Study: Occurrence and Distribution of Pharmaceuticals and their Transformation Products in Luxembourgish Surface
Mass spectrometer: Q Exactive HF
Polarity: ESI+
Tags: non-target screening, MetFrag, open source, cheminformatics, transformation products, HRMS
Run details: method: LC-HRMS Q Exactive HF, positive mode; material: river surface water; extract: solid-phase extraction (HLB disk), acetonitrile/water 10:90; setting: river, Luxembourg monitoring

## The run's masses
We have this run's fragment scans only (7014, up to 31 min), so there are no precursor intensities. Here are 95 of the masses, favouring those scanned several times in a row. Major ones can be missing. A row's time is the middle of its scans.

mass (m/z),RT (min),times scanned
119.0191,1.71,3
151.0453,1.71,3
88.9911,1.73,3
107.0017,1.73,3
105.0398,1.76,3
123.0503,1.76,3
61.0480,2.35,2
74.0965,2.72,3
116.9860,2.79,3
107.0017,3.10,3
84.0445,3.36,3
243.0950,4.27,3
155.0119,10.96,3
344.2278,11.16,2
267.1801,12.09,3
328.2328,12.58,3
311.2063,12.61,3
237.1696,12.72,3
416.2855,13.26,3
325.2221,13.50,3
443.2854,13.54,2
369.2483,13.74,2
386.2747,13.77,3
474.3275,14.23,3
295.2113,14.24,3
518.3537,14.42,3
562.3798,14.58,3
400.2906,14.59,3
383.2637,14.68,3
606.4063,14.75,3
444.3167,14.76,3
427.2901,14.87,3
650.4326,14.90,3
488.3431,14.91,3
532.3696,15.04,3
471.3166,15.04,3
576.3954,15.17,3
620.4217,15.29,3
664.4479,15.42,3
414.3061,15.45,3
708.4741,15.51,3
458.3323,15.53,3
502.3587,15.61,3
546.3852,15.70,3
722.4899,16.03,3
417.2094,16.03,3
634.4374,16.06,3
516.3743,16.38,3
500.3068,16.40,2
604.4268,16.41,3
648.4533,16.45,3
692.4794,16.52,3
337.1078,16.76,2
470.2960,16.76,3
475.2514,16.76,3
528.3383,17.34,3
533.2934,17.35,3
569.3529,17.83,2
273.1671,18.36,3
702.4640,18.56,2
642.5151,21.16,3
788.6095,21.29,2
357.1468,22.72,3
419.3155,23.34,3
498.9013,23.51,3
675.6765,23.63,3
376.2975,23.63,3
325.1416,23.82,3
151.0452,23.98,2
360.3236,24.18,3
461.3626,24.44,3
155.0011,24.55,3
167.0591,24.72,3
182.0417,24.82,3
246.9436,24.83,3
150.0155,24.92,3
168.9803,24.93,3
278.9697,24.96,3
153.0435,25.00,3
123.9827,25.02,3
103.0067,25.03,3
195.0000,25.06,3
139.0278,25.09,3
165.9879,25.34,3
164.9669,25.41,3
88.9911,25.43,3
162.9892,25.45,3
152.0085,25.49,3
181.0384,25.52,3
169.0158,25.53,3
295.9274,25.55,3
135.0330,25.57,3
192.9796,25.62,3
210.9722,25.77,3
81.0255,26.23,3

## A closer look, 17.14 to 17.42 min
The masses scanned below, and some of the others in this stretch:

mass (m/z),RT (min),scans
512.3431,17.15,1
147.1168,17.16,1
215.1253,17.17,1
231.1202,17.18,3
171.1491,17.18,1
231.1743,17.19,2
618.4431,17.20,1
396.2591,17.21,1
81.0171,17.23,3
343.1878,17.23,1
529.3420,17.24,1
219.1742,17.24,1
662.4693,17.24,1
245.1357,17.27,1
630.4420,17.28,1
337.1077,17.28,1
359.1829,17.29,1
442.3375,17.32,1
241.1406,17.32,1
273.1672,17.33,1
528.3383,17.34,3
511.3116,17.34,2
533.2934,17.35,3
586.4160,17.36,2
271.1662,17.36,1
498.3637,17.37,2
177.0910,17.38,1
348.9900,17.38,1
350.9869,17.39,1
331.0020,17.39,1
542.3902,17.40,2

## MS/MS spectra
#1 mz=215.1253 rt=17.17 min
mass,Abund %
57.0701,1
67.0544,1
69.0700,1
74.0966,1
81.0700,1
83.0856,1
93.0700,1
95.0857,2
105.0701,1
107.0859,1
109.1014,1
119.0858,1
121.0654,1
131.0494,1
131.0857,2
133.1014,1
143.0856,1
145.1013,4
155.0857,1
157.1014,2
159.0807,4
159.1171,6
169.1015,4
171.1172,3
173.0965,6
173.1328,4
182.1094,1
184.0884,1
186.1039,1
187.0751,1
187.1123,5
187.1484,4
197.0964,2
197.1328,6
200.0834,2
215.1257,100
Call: Small ions: 74.0966 C4H12N+, 57.0701 C4H9+.

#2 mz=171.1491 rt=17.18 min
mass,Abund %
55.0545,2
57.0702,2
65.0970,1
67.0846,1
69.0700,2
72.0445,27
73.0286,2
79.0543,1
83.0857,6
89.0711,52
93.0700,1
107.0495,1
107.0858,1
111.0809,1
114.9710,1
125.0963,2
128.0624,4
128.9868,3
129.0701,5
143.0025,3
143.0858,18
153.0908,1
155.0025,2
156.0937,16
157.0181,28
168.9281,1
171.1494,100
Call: [M+H]+ of C9H18N2O; a weak lead is 3-Cyclohexyl-1,1-dimethylurea, CN(C)C(=O)NC1CCCCC1 or something close to it.
Candidates for C9H18N2O [M+H]+, with the chance of each: 0.32 3-Cyclohexyl-1,1-dimethylurea, CN(C)C(=O)NC1CCCCC1; 0.68 something else
Peak formulas, by exact mass: 72.0445 = C3H6NO+ loss of C6H13N; 83.0857 = C6H11+ loss of C3H8N2O; 89.0711 = C3H9N2O+ loss of C6H10; 171.1494 = C9H19N2O+ precursor

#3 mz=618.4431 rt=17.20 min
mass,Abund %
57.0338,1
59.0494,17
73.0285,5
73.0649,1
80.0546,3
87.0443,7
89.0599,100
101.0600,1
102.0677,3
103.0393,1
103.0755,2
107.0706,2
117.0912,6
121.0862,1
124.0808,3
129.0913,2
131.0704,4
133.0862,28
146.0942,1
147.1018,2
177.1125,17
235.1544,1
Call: Ion C29H64NO12+, likely [M+NH4]+ of C29H60O12; structure open.
Candidates for C29H60O12 [M+NH4]+, with the chance of each: 0.10 CC(CO)OCC(C)OCC(C)OCC(C)OCC(C)OCC(C)OCC(C)OCCOCCOCCOCCO (in silico); 0.90 something else
Peak formulas, by exact mass: 59.0494 = C3H7O+; 73.0285 = C3H5O2+; 87.0443 = C4H7O2+; 89.0599 = C4H9O2+; 117.0912 = C6H13O2+; 133.0862 = C6H13O3+; 177.1125 = C8H17O4+

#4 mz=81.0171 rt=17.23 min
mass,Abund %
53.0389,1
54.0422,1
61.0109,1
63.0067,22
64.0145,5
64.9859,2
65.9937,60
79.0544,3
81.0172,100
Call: Mass differences fit H2O to 63.0067.

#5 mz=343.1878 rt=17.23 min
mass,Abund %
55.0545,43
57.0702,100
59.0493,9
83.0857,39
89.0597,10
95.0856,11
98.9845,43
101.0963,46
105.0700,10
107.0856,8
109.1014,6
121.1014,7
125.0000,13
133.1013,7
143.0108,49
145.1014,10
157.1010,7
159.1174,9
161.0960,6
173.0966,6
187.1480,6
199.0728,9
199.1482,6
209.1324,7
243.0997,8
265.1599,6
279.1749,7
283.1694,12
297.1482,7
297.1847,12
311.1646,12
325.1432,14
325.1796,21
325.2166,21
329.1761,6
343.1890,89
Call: Ion C14H32O7P+, likely [M+H]+ of C14H31O7P; structure open.
Candidates for C14H31O7P [M+H]+, with the chance of each: 0.19 bis(2-butoxyethyl) 2-hydroxyethyl phosphate, CCCCOCCOP(=O)(OCCO)OCCOCCCC; 0.05 CCCCOCCOCCOP(=O)(O)OCCOCCCC (in silico); 0.76 something else
Peak formulas, by exact mass: 55.0545 = C4H7+; 57.0702 = C4H9+; 59.0493 = C3H7O+; 83.0857 = C6H11+; 89.0597 = C4H9O2+; 95.0856 = C7H11+; 98.9845 = H4O4P+; 101.0963 = C6H13O+; 105.0700 = C8H9+; 107.0856 = C8H11+; 109.1014 = C8H13+; 121.1014 = C9H13+; 125.0000 = C2H6O4P+; 133.1013 = C10H13+; 143.0108 = C2H8O5P+; 145.1014 = C11H13+; 157.1010 = C12H13+; 159.1174 = C12H15+; 161.0960 = C11H13O+; 173.0966 = C12H13O+; 187.1480 = C14H19+; 199.0728 = C6H16O5P+ loss of C8H16O2; 243.0997 = C8H20O6P+ loss of C6H12O; 297.1482 = C12H26O6P+ loss of C2H6O; 325.1796 = C14H30O6P+ loss of H2O; 343.1890 = C14H32O7P+ precursor

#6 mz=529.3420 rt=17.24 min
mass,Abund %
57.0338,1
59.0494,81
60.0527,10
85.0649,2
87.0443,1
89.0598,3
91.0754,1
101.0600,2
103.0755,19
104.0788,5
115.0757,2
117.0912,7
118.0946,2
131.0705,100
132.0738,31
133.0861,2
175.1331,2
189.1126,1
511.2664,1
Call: Ion C24H50NO11+, likely [M+NH4]+ of C24H46O11; structure open. The selected precursor is its M+1 isotope peak.

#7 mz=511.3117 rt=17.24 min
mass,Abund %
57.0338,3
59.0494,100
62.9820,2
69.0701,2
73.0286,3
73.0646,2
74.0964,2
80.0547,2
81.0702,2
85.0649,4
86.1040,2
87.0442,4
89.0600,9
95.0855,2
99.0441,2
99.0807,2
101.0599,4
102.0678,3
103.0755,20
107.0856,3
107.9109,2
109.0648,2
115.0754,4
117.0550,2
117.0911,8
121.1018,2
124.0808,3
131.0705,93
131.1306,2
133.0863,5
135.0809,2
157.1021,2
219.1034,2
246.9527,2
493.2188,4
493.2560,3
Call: Ion C24H47O11+, likely [M+H]+ of C24H46O11; structure open.
Peak formulas, by exact mass: 59.0494 = C3H7O+; 85.0649 = C5H9O+; 89.0600 = C4H9O2+; 101.0599 = C5H9O2+; 103.0755 = C5H11O2+; 115.0754 = C6H11O2+; 117.0911 = C6H13O2+; 131.0705 = C6H11O3+; 133.0863 = C6H13O3+

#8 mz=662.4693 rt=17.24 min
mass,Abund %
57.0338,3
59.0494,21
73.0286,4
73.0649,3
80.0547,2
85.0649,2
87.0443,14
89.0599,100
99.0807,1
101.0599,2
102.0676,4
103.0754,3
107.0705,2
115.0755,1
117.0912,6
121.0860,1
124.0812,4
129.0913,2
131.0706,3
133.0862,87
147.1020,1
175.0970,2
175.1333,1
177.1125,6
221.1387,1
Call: Ion C31H68NO13+, likely [M+NH4]+ of C31H64O13; structure open.
Candidates for C31H64O13 [M+NH4]+, with the chance of each: 0.19 CCCCCCCOCCOCCOCCOCCOCCOCCOCCOCCOCCOCCOCCOCCO; 0.07 CC(CO)OCC(C)OCC(C)OCC(C)OCC(C)OCC(C)OCC(C)OCCOCCOCCOCCOCCO (in silico); 0.74 something else
Peak formulas, by exact mass: 59.0494 = C3H7O+; 73.0286 = C3H5O2+; 87.0443 = C4H7O2+; 89.0599 = C4H9O2+; 117.0912 = C6H13O2+; 133.0862 = C6H13O3+; 177.1125 = C8H17O4+

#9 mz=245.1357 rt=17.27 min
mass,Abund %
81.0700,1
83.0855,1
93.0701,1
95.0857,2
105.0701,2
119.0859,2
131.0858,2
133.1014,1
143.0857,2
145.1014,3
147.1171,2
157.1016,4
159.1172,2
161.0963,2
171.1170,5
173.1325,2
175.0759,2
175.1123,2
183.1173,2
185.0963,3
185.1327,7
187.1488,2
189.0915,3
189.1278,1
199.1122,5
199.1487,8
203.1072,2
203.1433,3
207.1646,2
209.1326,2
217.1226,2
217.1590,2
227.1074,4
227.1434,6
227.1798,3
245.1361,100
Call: Small ions: 173.1325 C13H17+, 171.1170 C13H15+, 159.1172 C12H15+, 157.1016 C12H13+, 147.1171 C11H15+, 145.1014 C11H13+, 143.0857 C11H11+, 133.1014 C10H13+, 131.0858 C10H11+, 119.0859 C9H11+, 105.0701 C8H9+, 95.0857 C7H11+, 93.0701 C7H9+, 83.0855 C6H11+, 81.0700 C6H9+.

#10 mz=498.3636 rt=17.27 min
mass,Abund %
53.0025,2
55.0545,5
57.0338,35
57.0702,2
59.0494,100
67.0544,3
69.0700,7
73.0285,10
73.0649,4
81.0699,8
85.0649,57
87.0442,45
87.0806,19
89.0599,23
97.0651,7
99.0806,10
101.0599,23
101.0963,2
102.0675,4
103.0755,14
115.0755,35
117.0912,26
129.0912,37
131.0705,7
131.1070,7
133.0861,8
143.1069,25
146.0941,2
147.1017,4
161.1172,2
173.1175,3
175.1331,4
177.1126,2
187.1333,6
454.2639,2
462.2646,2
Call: Ion C24H52NO9+, likely [M+NH4]+ of C24H48O9; structure open. A better scan would help confirm this.
Peak formulas, by exact mass: 55.0545 = C4H7+; 57.0338 = C3H5O+; 59.0494 = C3H7O+; 69.0700 = C5H9+; 73.0285 = C3H5O2+; 81.0699 = C6H9+; 85.0649 = C5H9O+; 87.0442 = C4H7O2+; 87.0806 = C5H11O+; 89.0599 = C4H9O2+; 97.0651 = C6H9O+; 99.0806 = C6H11O+; 101.0599 = C5H9O2+; 103.0755 = C5H11O2+; 115.0755 = C6H11O2+; 117.0912 = C6H13O2+; 129.0912 = C7H13O2+; 131.0705 = C6H11O3+; 131.1070 = C7H15O2+; 133.0861 = C6H13O3+; 143.1069 = C8H15O2+; 187.1333 = C10H19O3+

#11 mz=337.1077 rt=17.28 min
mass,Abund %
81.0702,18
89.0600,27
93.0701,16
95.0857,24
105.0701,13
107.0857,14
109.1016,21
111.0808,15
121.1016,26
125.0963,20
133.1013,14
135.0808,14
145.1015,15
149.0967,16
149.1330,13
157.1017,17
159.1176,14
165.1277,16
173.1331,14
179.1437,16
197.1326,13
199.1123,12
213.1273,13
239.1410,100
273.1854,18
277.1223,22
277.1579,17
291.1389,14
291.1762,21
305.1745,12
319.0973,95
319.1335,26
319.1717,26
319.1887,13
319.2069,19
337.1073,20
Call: Mass differences fit H2O to 319.0973. Small ions: 157.1017 C12H13+, 149.0967 C10H13O+, 135.0808 C9H11O+, 133.1013 C10H13+, 125.0963 C8H13O+, 121.1016 C9H13+, 111.0808 C7H11O+, 109.1016 C8H13+, 107.0857 C8H11+, 105.0701 C8H9+, 95.0857 C7H11+, 93.0701 C7H9+, 89.0600 C4H9O2+, 81.0702 C6H9+. Possible markers: 89.0600 (polyethylene glycol unit).

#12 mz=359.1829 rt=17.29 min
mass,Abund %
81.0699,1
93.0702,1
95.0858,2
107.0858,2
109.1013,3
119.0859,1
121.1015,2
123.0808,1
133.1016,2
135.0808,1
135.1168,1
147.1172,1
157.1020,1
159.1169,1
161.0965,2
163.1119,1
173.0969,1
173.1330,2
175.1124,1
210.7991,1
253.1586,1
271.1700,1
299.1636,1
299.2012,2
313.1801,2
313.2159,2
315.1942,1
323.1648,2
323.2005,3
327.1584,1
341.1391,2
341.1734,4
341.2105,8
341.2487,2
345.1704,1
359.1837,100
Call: Tentative composition C19H28NaO5+.
Peak formulas, by exact mass: 81.0699 = C6H9+; 93.0702 = C7H9+; 95.0858 = C7H11+; 107.0858 = C8H11+; 109.1013 = C8H13+; 119.0859 = C9H11+; 121.1015 = C9H13+; 123.0808 = C8H11O+; 133.1016 = C10H13+; 135.0808 = C9H11O+; 135.1168 = C10H15+; 147.1172 = C11H15+; 157.1020 = C12H13+; 159.1169 = C12H15+; 161.0965 = C11H13O+ loss of C8H15NaO4; 163.1119 = C11H15O+ loss of C8H13NaO4; 173.0969 = C12H13O+ loss of C7H15NaO4; 173.1330 = C13H17+ loss of C6H11NaO5; 175.1124 = C12H15O+ loss of C7H13NaO4; 253.1586 = C18H21O+; 271.1700 = C18H23O2+; 315.1942 = C18H28NaO3+ loss of CO2; 327.1584 = C18H24NaO4+ loss of CH4O; 341.1734 = C19H26NaO4+ loss of H2O; 359.1837 = C19H28NaO5+ precursor

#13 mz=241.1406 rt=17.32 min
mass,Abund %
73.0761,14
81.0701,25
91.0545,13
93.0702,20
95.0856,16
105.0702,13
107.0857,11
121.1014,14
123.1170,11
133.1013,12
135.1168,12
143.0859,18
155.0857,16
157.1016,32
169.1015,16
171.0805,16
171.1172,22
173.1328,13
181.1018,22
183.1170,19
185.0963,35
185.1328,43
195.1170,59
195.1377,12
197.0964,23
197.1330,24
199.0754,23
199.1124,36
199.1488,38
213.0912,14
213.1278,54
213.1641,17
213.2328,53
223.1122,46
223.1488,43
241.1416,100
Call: Tentative composition C11H22NaO4+. May be an in-source fragment.

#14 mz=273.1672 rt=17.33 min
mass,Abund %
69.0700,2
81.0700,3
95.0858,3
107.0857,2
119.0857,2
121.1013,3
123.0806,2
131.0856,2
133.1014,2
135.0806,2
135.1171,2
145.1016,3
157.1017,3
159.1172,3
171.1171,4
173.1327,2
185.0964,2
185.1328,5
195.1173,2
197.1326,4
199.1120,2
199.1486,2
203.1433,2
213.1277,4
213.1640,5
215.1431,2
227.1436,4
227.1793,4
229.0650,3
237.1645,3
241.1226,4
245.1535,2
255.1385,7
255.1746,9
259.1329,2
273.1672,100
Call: Small ions: 173.1327 C13H17+, 171.1171 C13H15+, 159.1172 C12H15+, 157.1017 C12H13+, 145.1016 C11H13+, 135.1171 C10H15+, 133.1014 C10H13+, 131.0856 C10H11+, 121.1013 C9H13+, 119.0857 C9H11+, 107.0857 C8H11+, 95.0858 C7H11+, 81.0700 C6H9+, 69.0700 C5H9+.

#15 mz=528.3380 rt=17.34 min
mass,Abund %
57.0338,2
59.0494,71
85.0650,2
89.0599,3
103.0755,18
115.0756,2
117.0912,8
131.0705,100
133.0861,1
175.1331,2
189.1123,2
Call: Elutes with scan 7, and the two masses fit one molecule, C24H46O11, as [M+H]+ there and [M+NH4]+ here. So this ion is probably C24H50NO11+.
Peak formulas, by exact mass: 59.0494 = C3H7O+; 103.0755 = C5H11O2+; 117.0912 = C6H13O2+; 131.0705 = C6H11O3+

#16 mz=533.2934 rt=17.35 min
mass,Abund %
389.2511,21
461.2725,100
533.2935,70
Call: Elutes with scan 7, and together they fit one molecule, C24H46O11, as [M+H]+ there and [M+Na]+ here. The ion is then C24H46NaO11+.
Peak formulas, by exact mass: 389.2511 = C18H38NaO7+ loss of C6H8O4; 461.2725 = C21H42NaO9+ loss of C3H4O2; 533.2935 = C24H46NaO11+ precursor

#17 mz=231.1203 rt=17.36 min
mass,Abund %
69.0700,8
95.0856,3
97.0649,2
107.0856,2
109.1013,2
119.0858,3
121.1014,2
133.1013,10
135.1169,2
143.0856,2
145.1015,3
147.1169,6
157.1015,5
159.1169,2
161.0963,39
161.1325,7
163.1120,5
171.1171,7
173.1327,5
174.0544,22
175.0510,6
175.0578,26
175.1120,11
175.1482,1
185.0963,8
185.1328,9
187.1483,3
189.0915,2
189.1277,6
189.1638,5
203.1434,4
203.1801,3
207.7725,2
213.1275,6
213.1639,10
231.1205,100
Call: Mass differences fit C4H8 to 175.0578. Small ions: 173.1327 C13H17+, 171.1171 C13H15+, 157.1015 C12H13+, 147.1169 C11H15+, 145.1015 C11H13+, 133.1013 C10H13+, 119.0858 C9H11+, 95.0856 C7H11+, 69.0700 C5H9+.

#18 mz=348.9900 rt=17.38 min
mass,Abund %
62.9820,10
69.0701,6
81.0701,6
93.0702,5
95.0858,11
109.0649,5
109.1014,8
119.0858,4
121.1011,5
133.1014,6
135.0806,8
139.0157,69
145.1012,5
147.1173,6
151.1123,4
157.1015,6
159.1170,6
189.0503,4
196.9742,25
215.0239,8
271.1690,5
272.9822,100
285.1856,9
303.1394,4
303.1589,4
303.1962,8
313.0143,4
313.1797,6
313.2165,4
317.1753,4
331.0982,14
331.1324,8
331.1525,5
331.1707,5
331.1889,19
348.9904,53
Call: Likely Tris(1-chloro-2-propyl)phosphate, CC(CCl)OP(=O)(OC(C)CCl)OC(C)CCl or a close isomer (C9H18Cl3O4P, [M+Na]+).
Candidates for C9H18Cl3O4P [M+Na]+, with the chance of each: 0.37 Tris(1-chloro-2-propyl)phosphate, CC(CCl)OP(=O)(OC(C)CCl)OC(C)CCl; 0.07 Tris(3-chloropropyl) phosphate, O=P(OCCCCl)(OCCCCl)OCCCCl; 0.05 Tris(2-chloropropyl) phosphate, CC(Cl)COP(=O)(OCC(C)Cl)OCC(C)Cl; 0.51 something else
Peak formulas, by exact mass: 69.0701 = C5H9+; 81.0701 = C6H9+; 93.0702 = C7H9+; 95.0858 = C7H11+; 109.0649 = C7H9O+; 109.1014 = C8H13+; 119.0858 = C9H11+; 121.1011 = C9H13+; 135.0806 = C9H11O+; 348.9904 = C9H18Cl3NaO4P+ precursor

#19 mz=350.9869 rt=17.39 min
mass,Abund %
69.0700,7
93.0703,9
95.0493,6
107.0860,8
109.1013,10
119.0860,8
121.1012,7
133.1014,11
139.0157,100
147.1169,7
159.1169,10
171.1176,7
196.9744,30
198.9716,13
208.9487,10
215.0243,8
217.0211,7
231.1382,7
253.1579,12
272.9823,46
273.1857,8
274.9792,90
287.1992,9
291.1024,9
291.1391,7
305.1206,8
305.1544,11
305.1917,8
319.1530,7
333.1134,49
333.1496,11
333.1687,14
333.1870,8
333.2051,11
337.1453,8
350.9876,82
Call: Small ions: 147.1169 C11H15+, 133.1014 C10H13+, 121.1012 C9H13+, 119.0860 C9H11+, 109.1013 C8H13+, 107.0860 C8H11+, 95.0493 C6H7O+, 93.0703 C7H9+, 69.0700 C5H9+.

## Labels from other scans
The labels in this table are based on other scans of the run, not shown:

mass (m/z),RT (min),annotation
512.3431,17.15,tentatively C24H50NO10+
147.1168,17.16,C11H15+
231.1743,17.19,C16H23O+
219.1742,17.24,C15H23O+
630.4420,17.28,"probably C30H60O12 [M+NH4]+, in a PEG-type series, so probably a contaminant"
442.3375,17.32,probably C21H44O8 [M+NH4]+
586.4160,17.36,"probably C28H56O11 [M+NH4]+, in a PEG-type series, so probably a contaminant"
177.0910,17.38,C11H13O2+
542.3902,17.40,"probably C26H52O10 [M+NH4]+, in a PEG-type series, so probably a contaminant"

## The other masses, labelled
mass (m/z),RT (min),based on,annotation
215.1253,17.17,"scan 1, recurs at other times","unassigned (perhaps background, or a peak's tail)"
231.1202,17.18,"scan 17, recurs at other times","unassigned (perhaps background, or a peak's tail)"
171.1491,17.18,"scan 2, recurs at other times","tentatively 3-Cyclohexyl-1,1-dimethylurea or an isomer, C9H18N2O [M+H]+ (perhaps background, or a peak's tail)"
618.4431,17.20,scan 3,probably C29H60O12 [M+NH4]+
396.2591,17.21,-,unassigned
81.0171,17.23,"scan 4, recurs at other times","unassigned (perhaps background, or a peak's tail)"
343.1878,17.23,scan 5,probably C14H31O7P [M+H]+
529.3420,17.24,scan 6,perhaps an isotope peak of C24H50NO11+
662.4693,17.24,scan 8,probably C31H64O13 [M+NH4]+
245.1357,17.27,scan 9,unassigned
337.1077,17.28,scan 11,unassigned
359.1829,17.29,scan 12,tentatively C19H28NaO5+
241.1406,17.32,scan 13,tentatively C11H22NaO4+
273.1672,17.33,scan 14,unassigned
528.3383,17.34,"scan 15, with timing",probably [M+NH4]+ of the molecule that gives 511.3116 (C24H46O11)
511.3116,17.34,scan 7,probably C24H46O11 [M+H]+
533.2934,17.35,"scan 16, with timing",probably [M+Na]+ of the molecule that gives 511.3116 (C24H46O11)
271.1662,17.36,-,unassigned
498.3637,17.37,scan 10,"probably C24H48O9 [M+NH4]+, in a PEG-type series, so probably a contaminant"
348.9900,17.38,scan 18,"likely Tris(1-chloro-2-propyl)phosphate or an isomer, C9H18Cl3O4P [M+Na]+, usually a lab contaminant"
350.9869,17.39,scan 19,unassigned
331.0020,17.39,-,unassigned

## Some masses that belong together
- At 17.34 min, 3 masses probably come from one molecule, C24H46O11: 511.3116 [M+H]+, 533.2934 [M+Na]+ and 528.3383 [M+NH4]+.